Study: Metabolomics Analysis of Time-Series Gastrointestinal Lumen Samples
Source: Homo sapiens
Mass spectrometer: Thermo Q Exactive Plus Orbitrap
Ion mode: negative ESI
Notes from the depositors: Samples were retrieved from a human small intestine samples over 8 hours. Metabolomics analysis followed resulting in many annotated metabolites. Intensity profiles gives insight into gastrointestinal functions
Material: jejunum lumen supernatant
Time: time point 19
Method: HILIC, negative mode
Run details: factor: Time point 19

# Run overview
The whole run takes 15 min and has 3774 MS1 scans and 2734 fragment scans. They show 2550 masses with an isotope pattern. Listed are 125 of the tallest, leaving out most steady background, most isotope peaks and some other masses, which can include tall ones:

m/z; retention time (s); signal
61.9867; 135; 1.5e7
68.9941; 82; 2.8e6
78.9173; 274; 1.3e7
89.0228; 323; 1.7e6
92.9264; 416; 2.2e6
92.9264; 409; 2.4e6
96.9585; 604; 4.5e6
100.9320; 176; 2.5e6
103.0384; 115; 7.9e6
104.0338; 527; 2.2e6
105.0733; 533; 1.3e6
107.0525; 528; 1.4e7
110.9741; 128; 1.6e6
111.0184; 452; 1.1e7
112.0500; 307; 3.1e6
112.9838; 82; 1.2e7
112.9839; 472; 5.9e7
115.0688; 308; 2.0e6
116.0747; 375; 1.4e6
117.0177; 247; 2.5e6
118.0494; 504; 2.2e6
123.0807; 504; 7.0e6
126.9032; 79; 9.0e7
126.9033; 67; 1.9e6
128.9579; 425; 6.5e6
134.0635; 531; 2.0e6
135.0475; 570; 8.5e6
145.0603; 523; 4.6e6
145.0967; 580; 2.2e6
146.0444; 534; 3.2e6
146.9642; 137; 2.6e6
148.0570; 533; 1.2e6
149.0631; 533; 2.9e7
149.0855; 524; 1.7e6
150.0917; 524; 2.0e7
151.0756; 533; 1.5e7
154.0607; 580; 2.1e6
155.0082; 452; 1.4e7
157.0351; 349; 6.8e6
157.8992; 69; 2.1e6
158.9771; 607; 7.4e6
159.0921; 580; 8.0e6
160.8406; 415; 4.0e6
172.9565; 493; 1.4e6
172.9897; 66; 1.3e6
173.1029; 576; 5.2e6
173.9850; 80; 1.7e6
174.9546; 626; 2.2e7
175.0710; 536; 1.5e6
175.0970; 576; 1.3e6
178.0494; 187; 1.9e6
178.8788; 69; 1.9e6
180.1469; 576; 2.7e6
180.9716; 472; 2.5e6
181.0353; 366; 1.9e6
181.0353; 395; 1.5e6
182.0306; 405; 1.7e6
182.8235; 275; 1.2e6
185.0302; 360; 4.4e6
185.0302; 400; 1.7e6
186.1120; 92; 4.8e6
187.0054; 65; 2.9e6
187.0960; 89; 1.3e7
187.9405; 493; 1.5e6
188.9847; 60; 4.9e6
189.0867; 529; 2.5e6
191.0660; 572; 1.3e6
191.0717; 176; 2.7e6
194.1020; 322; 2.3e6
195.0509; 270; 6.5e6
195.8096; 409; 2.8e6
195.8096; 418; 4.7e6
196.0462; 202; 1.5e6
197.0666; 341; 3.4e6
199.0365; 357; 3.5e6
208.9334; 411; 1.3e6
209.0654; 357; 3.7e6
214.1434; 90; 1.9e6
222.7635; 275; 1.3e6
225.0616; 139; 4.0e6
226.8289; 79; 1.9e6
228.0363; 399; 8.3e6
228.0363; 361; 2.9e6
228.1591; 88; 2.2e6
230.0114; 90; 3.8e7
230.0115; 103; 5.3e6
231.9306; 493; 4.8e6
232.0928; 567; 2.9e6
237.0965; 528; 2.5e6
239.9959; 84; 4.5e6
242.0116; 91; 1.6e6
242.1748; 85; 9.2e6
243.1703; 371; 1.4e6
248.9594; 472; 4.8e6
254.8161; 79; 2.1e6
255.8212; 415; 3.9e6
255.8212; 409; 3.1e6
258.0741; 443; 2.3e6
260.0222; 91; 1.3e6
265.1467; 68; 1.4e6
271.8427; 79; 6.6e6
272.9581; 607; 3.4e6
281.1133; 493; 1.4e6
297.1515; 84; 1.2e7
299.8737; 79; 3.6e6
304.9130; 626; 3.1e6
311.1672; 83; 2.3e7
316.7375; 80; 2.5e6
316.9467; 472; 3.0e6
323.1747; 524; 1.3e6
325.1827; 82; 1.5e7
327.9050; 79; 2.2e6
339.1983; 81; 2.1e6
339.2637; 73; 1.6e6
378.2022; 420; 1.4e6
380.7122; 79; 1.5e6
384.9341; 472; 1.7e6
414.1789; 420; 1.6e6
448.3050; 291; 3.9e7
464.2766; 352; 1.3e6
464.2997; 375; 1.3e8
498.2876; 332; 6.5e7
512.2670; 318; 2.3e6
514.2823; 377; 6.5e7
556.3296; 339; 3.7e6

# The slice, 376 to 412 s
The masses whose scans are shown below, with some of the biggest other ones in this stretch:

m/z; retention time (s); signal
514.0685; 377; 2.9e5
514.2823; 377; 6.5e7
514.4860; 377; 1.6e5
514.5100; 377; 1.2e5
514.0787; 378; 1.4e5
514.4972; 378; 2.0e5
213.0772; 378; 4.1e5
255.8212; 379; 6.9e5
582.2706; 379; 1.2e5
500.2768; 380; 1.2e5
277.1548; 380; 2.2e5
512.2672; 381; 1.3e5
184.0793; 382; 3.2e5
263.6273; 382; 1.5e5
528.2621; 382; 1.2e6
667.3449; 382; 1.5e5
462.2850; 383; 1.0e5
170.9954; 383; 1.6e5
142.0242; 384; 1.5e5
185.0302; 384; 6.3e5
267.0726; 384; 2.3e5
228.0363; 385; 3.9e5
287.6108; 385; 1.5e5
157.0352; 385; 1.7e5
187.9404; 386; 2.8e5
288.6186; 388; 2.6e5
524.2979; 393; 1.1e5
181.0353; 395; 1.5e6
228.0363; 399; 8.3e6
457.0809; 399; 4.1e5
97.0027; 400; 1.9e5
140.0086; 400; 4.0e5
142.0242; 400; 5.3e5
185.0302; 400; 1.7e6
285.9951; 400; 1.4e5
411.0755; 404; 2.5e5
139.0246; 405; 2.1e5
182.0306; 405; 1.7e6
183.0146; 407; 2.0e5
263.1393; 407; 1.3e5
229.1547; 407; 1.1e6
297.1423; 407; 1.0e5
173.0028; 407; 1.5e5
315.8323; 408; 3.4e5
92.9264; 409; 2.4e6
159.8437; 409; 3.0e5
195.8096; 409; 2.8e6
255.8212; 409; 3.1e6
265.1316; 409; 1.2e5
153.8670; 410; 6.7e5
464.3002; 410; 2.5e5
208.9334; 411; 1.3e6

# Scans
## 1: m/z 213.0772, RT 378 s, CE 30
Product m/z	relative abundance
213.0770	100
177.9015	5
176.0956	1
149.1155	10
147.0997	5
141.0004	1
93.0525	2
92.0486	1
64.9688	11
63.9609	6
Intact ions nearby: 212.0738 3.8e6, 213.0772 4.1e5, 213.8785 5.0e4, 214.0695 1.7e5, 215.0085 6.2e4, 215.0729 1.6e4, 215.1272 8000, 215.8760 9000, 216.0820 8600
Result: Ranked ion formulas (unconfirmed): C7H17O5S-, score 0.38.

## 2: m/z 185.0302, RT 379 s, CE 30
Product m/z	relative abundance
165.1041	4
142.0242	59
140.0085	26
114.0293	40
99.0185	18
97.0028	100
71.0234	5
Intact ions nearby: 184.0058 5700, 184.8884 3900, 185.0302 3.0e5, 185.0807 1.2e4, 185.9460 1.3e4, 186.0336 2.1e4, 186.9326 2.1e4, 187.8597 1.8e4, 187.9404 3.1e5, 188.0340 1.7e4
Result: Best ion formula, uncertain: C5H5N4O4-.
Peak assignments:
- m/z 71.0234 C2H3N2O-
- m/z 97.0028 C3HN2O2-
- m/z 99.0185 C3H3N2O2-
- m/z 114.0293 C3H4N3O2-
- m/z 140.0085 C4H2N3O3-
- m/z 142.0242 C4H4N3O3-

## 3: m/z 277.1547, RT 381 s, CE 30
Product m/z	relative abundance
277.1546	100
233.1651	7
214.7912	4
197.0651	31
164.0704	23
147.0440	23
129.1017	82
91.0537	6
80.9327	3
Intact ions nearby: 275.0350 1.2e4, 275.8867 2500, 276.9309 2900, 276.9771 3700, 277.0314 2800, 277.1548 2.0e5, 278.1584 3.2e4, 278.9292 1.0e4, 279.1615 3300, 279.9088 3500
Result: Ion formula C15H21N2O3-; adduct and structure open.
Peak assignments:
- m/z 91.0537 C7H7-
- m/z 129.1017 C6H13N2O-
- m/z 147.0440 C9H7O2-
- m/z 164.0704 C9H10NO2-
- m/z 233.1651 C14H21N2O-
- m/z 277.1546 C15H21N2O3- (precursor)

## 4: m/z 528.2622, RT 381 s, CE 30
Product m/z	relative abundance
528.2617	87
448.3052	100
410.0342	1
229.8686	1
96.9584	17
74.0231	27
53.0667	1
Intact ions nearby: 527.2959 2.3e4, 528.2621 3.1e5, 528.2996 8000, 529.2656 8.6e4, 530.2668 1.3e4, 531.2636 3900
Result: Tentatively CC(CCC(=O)NCC(=O)O)C1CCC2C3C(O)CC4CC(OS(=O)(=O)O)CCC4(C)C3CCC12C or a related isomer (C26H43NO8S, [M-H]-).
Candidates for C26H43NO8S [M-H]-, with the chance of each:
- 0.28 CC(CCC(=O)NCC(=O)O)C1CCC2C3C(O)CC4CC(OS(=O)(=O)O)CCC4(C)C3CCC12C
- 0.12 glycochenodeoxycholic acid 7-sulfate, CC(CCC(=O)NCC(=O)O)C1CCC2C3C(OS(=O)(=O)O)CC4CC(O)CCC4(C)C3CCC12C
- 0.05 glycodeoxycholic acid 3-sulfate, CC(CCC(=O)NCC(=O)O)C1CCC2C3CCC4CC(OS(=O)(=O)O)CCC4(C)C3CC(O)C12C
- 0.55 something else
Peak assignments:
- m/z 74.0231 C2H4NO2-
- m/z 96.9584 HO4S-
- m/z 448.3052 C26H42NO5-
- m/z 528.2617 C26H42NO8S- (precursor)

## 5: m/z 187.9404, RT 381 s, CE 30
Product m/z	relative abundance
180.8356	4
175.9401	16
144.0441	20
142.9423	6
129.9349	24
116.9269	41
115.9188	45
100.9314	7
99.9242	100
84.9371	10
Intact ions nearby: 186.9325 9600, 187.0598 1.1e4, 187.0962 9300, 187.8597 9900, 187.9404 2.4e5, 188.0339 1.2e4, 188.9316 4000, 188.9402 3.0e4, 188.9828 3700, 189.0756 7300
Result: Likely inorganic or metal-containing ion.

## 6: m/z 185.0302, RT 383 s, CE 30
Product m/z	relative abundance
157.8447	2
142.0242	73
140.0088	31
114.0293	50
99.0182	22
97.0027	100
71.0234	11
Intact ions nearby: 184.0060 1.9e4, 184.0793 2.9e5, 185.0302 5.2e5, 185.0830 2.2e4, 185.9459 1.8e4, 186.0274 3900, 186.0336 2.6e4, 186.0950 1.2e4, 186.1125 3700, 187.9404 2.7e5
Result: Best ion formula, uncertain: C5H5N4O4-.
Peak assignments:
- m/z 71.0234 C2H3N2O-
- m/z 97.0027 C3HN2O2-
- m/z 99.0182 C3H3N2O2-
- m/z 114.0293 C3H4N3O2-
- m/z 140.0088 C4H2N3O3-
- m/z 142.0242 C4H4N3O3-

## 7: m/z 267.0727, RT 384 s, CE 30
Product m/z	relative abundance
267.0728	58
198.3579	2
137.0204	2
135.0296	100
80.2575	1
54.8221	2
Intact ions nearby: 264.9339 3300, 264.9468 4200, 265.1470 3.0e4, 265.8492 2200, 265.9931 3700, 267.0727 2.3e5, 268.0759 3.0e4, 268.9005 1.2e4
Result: Best ion formula, uncertain: C10H11N4O5-.
Candidates for C10H12N4O5 [M-H]-, with the chance of each:
- 0.14 Inosine, O=c1nc[nH]c2c1ncn2C1OC(CO)C(O)C1O
- 0.08 Allopurinol riboside, OCC1OC(n2ncc3c(O)ncnc32)C(O)C1O
- 0.78 something else
Peak assignments:
- m/z 135.0296 C5H3N4O-
- m/z 267.0728 C10H11N4O5- (precursor)

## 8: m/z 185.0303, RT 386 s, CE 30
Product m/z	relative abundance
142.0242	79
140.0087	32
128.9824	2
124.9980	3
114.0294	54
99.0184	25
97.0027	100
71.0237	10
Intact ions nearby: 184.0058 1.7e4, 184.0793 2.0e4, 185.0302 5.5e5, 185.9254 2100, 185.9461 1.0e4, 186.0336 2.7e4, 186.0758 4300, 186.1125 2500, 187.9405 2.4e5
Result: Best ion formula, uncertain: C5H5N4O4-.
Peak assignments:
- m/z 71.0237 C2H3N2O-
- m/z 97.0027 C3HN2O2-
- m/z 99.0184 C3H3N2O2-
- m/z 114.0294 C3H4N3O2-
- m/z 140.0087 C4H2N3O3-
- m/z 142.0242 C4H4N3O3-

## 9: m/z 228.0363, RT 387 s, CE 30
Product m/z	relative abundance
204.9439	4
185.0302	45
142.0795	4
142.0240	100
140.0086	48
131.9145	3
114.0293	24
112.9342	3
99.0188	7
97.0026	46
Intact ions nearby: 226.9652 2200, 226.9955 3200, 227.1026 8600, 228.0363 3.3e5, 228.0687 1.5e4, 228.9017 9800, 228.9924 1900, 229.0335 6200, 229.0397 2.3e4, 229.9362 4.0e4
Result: Best ion formula, uncertain: C6H6N5O5-.
Peak assignments:
- m/z 97.0026 C3HN2O2-
- m/z 99.0188 C3H3N2O2-
- m/z 114.0293 C3H4N3O2-
- m/z 140.0086 C4H2N3O3-
- m/z 142.0240 C4H4N3O3-
- m/z 185.0302 C5H5N4O4-

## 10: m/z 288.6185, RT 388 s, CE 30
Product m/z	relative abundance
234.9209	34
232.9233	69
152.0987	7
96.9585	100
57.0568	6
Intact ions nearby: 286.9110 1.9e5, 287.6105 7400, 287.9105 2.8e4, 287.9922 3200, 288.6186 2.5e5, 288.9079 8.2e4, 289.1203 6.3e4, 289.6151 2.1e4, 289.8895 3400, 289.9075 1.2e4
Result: Likely inorganic or metal-containing ion.

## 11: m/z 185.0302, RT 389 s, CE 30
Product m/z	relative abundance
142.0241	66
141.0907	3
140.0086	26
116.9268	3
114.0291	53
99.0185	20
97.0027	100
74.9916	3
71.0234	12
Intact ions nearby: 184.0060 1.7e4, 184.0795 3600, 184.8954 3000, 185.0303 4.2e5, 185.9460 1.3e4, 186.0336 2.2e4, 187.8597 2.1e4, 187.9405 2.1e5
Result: Comes out with scan 9, which has this ion among its fragments, so it may be a piece broken off in the ion source. Without that clue: Best ion formula, uncertain: C5H5N4O4-.
Peak assignments:
- m/z 71.0234 C2H3N2O-
- m/z 97.0027 C3HN2O2-
- m/z 99.0185 C3H3N2O2-
- m/z 114.0291 C3H4N3O2-
- m/z 140.0086 C4H2N3O3-
- m/z 142.0241 C4H4N3O3-

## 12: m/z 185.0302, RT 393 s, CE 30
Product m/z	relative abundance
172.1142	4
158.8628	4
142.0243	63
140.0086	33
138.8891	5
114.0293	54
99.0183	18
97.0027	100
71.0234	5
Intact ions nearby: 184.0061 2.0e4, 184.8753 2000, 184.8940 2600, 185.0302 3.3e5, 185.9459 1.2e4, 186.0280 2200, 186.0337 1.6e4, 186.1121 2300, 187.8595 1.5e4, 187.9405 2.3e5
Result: Elutes with scan 9, which has this ion among its fragments, so it may be a piece formed before the scan. Without that clue: Best ion formula, uncertain: C5H5N4O4-.
Peak assignments:
- m/z 71.0234 C2H3N2O-
- m/z 97.0027 C3HN2O2-
- m/z 99.0183 C3H3N2O2-
- m/z 114.0293 C3H4N3O2-
- m/z 140.0086 C4H2N3O3-
- m/z 142.0243 C4H4N3O3-

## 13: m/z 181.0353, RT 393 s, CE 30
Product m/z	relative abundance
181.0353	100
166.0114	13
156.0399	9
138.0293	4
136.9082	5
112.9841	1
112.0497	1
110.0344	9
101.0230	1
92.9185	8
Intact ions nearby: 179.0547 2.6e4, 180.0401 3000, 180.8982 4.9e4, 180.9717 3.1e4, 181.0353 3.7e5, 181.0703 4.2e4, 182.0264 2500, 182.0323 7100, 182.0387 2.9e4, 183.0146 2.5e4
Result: C6H5N4O3-; most likely C6H6N4O3 as [M-H]-. No structure assigned. Class: Imidazopyrimidines.
Candidates for C6H6N4O3 [M-H]-, with the chance of each:
- 0.26 7-Methyluric acid, Cn1c(=O)[nH]c2[nH]c(=O)[nH]c(=O)c21
- 0.14 9-Methyluric acid, Cn1c(=O)[nH]c2c(=O)[nH]c(=O)[nH]c21
- 0.05 5-methyl-3,7-dihydropurine-2,6,8-trione, CC12NC(=O)N=C1NC(=O)NC2=O
- 0.04 3-methyluric acid, Cn1c(=O)[nH]c(=O)c2[nH]c(=O)[nH]c21
- 0.51 something else
Peak assignments:
- m/z 110.0344 C4H4N3O-
- m/z 138.0293 C5H4N3O2-
- m/z 181.0353 C6H5N4O3- (precursor)

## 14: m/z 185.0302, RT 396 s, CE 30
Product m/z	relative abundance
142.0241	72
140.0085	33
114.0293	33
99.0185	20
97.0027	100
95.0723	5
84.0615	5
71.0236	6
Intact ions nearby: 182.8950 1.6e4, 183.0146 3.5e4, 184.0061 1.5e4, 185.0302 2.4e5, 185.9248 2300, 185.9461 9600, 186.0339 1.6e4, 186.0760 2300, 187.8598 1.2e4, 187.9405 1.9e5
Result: Best ion formula, uncertain: C5H5N4O4-.
Peak assignments:
- m/z 71.0236 C2H3N2O-
- m/z 97.0027 C3HN2O2-
- m/z 99.0185 C3H3N2O2-
- m/z 114.0293 C3H4N3O2-
- m/z 140.0085 C4H2N3O3-
- m/z 142.0241 C4H4N3O3-

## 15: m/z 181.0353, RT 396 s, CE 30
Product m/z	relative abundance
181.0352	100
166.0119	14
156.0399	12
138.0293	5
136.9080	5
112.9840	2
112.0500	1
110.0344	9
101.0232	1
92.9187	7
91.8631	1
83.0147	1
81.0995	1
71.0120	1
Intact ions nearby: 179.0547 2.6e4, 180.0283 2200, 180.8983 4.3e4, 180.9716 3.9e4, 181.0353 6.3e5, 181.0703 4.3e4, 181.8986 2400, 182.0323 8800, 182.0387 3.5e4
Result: C6H5N4O3-; most likely C6H6N4O3 as [M-H]-. No structure assigned.
Peak assignments:
- m/z 71.0120 C3H3O2-
- m/z 83.0147 C4H3O2-
- m/z 110.0344 C4H4N3O-
- m/z 138.0293 C5H4N3O2-
- m/z 181.0352 C6H5N4O3- (precursor)

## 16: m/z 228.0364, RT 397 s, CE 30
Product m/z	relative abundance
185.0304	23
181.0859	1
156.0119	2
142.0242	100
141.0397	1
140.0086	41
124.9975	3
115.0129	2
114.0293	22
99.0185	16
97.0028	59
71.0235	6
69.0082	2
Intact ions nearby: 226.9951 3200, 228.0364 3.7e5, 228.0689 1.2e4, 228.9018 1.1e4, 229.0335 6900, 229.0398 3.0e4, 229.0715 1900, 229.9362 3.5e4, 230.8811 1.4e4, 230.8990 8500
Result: Best ion formula, uncertain: C6H6N5O5-.
Peak assignments:
- m/z 71.0235 C2H3N2O-
- m/z 97.0028 C3HN2O2-
- m/z 99.0185 C3H3N2O2-
- m/z 114.0293 C3H4N3O2-
- m/z 140.0086 C4H2N3O3-
- m/z 142.0242 C4H4N3O3-
- m/z 185.0304 C5H5N4O4-

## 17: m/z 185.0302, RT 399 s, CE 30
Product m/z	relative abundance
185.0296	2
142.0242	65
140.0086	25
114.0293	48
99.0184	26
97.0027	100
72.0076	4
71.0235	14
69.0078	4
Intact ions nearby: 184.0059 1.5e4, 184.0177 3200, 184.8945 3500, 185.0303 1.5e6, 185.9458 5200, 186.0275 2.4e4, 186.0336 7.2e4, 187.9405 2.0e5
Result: Appears at about the same time as scan 16, whose fragments include this mass, so it may be a piece broken off in the ion source. Going by this scan only: Best ion formula, uncertain: C5H5N4O4-.
Peak assignments:
- m/z 71.0235 C2H3N2O-
- m/z 97.0027 C3HN2O2-
- m/z 99.0184 C3H3N2O2-
- m/z 114.0293 C3H4N3O2-
- m/z 140.0086 C4H2N3O3-
- m/z 142.0242 C4H4N3O3-
- m/z 185.0296 C5H5N4O4- (precursor)

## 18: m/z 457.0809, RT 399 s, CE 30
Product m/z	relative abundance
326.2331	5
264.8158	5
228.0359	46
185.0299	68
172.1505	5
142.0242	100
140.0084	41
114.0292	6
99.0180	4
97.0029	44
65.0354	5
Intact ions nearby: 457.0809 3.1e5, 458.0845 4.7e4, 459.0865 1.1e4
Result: Best ion formula, uncertain: C12H13N10O10-.
Peak assignments:
- m/z 97.0029 C3HN2O2-
- m/z 99.0180 C3H3N2O2-
- m/z 114.0292 C3H4N3O2-
- m/z 140.0084 C4H2N3O3-
- m/z 142.0242 C4H4N3O3-

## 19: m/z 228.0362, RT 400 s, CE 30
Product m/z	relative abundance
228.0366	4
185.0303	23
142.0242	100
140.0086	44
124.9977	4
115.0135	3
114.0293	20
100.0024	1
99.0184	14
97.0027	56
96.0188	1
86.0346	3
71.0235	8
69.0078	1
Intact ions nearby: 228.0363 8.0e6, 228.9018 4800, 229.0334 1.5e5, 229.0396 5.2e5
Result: Best ion formula, uncertain: C6H6N5O5-.
Peak assignments:
- m/z 71.0235 C2H3N2O-
- m/z 97.0027 C3HN2O2-
- m/z 99.0184 C3H3N2O2-
- m/z 114.0293 C3H4N3O2-
- m/z 140.0086 C4H2N3O3-
- m/z 142.0242 C4H4N3O3-
- m/z 185.0303 C5H5N4O4-
- m/z 228.0366 C6H6N5O5- (precursor)

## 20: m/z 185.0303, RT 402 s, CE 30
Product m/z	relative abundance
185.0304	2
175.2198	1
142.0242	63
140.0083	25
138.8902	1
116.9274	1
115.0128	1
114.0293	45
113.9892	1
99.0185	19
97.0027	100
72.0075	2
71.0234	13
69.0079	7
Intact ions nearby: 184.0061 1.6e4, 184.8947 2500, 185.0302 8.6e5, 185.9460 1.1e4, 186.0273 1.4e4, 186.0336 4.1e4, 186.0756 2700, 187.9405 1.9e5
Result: Elutes with scan 16, whose fragments include this mass, so it may be a piece formed before the scan. Going by this scan only: Best ion formula, uncertain: C5H5N4O4-.
Peak assignments:
- m/z 69.0079 C2HN2O-
- m/z 71.0234 C2H3N2O-
- m/z 97.0027 C3HN2O2-
- m/z 99.0185 C3H3N2O2-
- m/z 114.0293 C3H4N3O2-
- m/z 140.0083 C4H2N3O3-
- m/z 142.0242 C4H4N3O3-
- m/z 185.0304 C5H5N4O4- (precursor)

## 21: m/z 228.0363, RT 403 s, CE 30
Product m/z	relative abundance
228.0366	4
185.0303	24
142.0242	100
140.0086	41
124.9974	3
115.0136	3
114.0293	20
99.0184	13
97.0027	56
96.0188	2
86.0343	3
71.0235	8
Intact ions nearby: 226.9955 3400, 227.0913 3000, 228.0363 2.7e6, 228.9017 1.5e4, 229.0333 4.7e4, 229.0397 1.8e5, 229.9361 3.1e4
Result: Best ion formula, uncertain: C6H6N5O5-.
Peak assignments:
- m/z 71.0235 C2H3N2O-
- m/z 97.0027 C3HN2O2-
- m/z 99.0184 C3H3N2O2-
- m/z 114.0293 C3H4N3O2-
- m/z 140.0086 C4H2N3O3-
- m/z 142.0242 C4H4N3O3-
- m/z 185.0303 C5H5N4O4-
- m/z 228.0366 C6H6N5O5- (precursor)

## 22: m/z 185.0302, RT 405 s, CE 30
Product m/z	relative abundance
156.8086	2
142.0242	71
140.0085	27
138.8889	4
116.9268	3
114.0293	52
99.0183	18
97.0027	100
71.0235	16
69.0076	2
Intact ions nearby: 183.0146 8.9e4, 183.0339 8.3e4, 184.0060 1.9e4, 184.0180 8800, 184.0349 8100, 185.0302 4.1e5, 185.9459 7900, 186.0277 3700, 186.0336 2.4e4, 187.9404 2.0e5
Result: Appears at about the same time as scan 16, whose fragments include this mass, so it may be a piece formed before the scan. Going by this scan only: Best ion formula, uncertain: C5H5N4O4-.
Peak assignments:
- m/z 71.0235 C2H3N2O-
- m/z 97.0027 C3HN2O2-
- m/z 99.0183 C3H3N2O2-
- m/z 114.0293 C3H4N3O2-
- m/z 140.0085 C4H2N3O3-
- m/z 142.0242 C4H4N3O3-

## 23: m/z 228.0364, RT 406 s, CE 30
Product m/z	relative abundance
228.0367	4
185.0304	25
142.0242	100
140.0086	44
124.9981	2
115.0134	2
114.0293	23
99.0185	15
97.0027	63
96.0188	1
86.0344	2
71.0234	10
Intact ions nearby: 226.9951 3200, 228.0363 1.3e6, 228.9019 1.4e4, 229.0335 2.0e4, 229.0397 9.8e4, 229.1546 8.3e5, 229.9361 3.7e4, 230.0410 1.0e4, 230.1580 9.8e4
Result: Best ion formula, uncertain: C6H6N5O5-.
Peak assignments:
- m/z 71.0234 C2H3N2O-
- m/z 97.0027 C3HN2O2-
- m/z 99.0185 C3H3N2O2-
- m/z 114.0293 C3H4N3O2-
- m/z 140.0086 C4H2N3O3-
- m/z 142.0242 C4H4N3O3-
- m/z 185.0304 C5H5N4O4-
- m/z 228.0367 C6H6N5O5- (precursor)

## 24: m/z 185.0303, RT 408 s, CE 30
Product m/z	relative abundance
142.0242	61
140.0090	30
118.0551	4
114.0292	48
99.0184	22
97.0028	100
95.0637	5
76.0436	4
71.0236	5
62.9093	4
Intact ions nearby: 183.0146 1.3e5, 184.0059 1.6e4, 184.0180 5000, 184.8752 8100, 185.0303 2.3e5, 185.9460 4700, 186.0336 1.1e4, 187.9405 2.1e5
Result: Comes out with scan 16, which has this ion among its fragments, so it may be a piece formed before the scan. Going by this scan only: Best ion formula, uncertain: C5H5N4O4-.
Peak assignments:
- m/z 71.0236 C2H3N2O-
- m/z 97.0028 C3HN2O2-
- m/z 99.0184 C3H3N2O2-
- m/z 114.0292 C3H4N3O2-
- m/z 140.0090 C4H2N3O3-
- m/z 142.0242 C4H4N3O3-

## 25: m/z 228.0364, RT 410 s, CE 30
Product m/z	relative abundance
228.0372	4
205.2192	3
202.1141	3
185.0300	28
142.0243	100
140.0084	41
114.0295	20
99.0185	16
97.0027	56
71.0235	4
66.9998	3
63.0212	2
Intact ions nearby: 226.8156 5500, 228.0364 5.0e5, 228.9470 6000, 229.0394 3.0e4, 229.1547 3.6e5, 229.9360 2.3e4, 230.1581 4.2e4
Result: Best ion formula, uncertain: C6H6N5O5-.
Peak assignments:
- m/z 71.0235 C2H3N2O-
- m/z 97.0027 C3HN2O2-
- m/z 99.0185 C3H3N2O2-
- m/z 114.0295 C3H4N3O2-
- m/z 140.0084 C4H2N3O3-
- m/z 142.0243 C4H4N3O3-
- m/z 185.0300 C5H5N4O4-
- m/z 228.0372 C6H6N5O5- (precursor)

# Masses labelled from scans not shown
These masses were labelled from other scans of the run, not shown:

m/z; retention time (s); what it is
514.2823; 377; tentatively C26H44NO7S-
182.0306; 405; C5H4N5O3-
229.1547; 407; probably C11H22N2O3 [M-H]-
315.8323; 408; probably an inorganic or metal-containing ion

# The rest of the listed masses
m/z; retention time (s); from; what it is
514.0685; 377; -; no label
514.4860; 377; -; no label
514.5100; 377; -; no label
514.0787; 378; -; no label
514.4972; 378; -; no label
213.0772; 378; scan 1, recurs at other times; no label (perhaps background, or a peak's tail)
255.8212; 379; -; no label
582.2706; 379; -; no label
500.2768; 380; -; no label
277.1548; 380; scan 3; C15H21N2O3-
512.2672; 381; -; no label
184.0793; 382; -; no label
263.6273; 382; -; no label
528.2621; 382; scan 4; tentatively CC(CCC(=O)NCC(=O)O)C1CCC2C3C(O)CC4CC(OS(=O)(=O)O)CCC4(C)C3CCC12C or an isomer, C26H43NO8S [M-H]-
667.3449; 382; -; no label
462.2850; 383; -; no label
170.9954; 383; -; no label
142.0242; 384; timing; probably an in-source fragment of the molecule that gives 185.0302 (tentatively C5H5N4O4-)
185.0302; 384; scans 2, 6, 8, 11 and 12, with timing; C5H5N4O4-, probably an in-source fragment of the molecule that gives 228.0363 (tentatively C6H6N5O5-)
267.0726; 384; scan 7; tentatively C10H11N4O5-
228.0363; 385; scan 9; tentatively C6H6N5O5-
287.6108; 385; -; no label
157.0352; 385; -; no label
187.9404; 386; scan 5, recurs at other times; probably an inorganic or metal-containing ion (perhaps background, or a peak's tail)
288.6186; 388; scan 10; probably an inorganic or metal-containing ion
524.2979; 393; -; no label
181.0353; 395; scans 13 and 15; probably C6H6N4O3 [M-H]-
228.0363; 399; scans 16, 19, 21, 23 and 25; tentatively C6H6N5O5-
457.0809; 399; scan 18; tentatively C12H13N10O10-
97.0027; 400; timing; probably an in-source fragment of the molecule that gives 228.0363 (tentatively C6H6N5O5-)
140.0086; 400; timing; probably an in-source fragment of the molecule that gives 228.0363 (tentatively C6H6N5O5-)
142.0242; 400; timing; probably an in-source fragment of the molecule that gives 228.0363 (tentatively C6H6N5O5-)
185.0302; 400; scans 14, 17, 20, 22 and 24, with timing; C5H5N4O4-, probably an in-source fragment of the molecule that gives 228.0363 (tentatively C6H6N5O5-)
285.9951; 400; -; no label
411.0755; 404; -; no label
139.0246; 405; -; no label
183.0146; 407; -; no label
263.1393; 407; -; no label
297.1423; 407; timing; probably [M-H+HCOONa]- of the molecule that gives 229.1547 (C11H22N2O3)
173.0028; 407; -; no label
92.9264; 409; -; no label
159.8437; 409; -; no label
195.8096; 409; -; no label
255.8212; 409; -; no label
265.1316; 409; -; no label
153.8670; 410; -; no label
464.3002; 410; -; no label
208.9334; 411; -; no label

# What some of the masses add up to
- At 407 s, 2 masses probably come from one molecule, C11H22N2O3: 229.1547 [M-H]- and 297.1423 [M-H+HCOONa]-.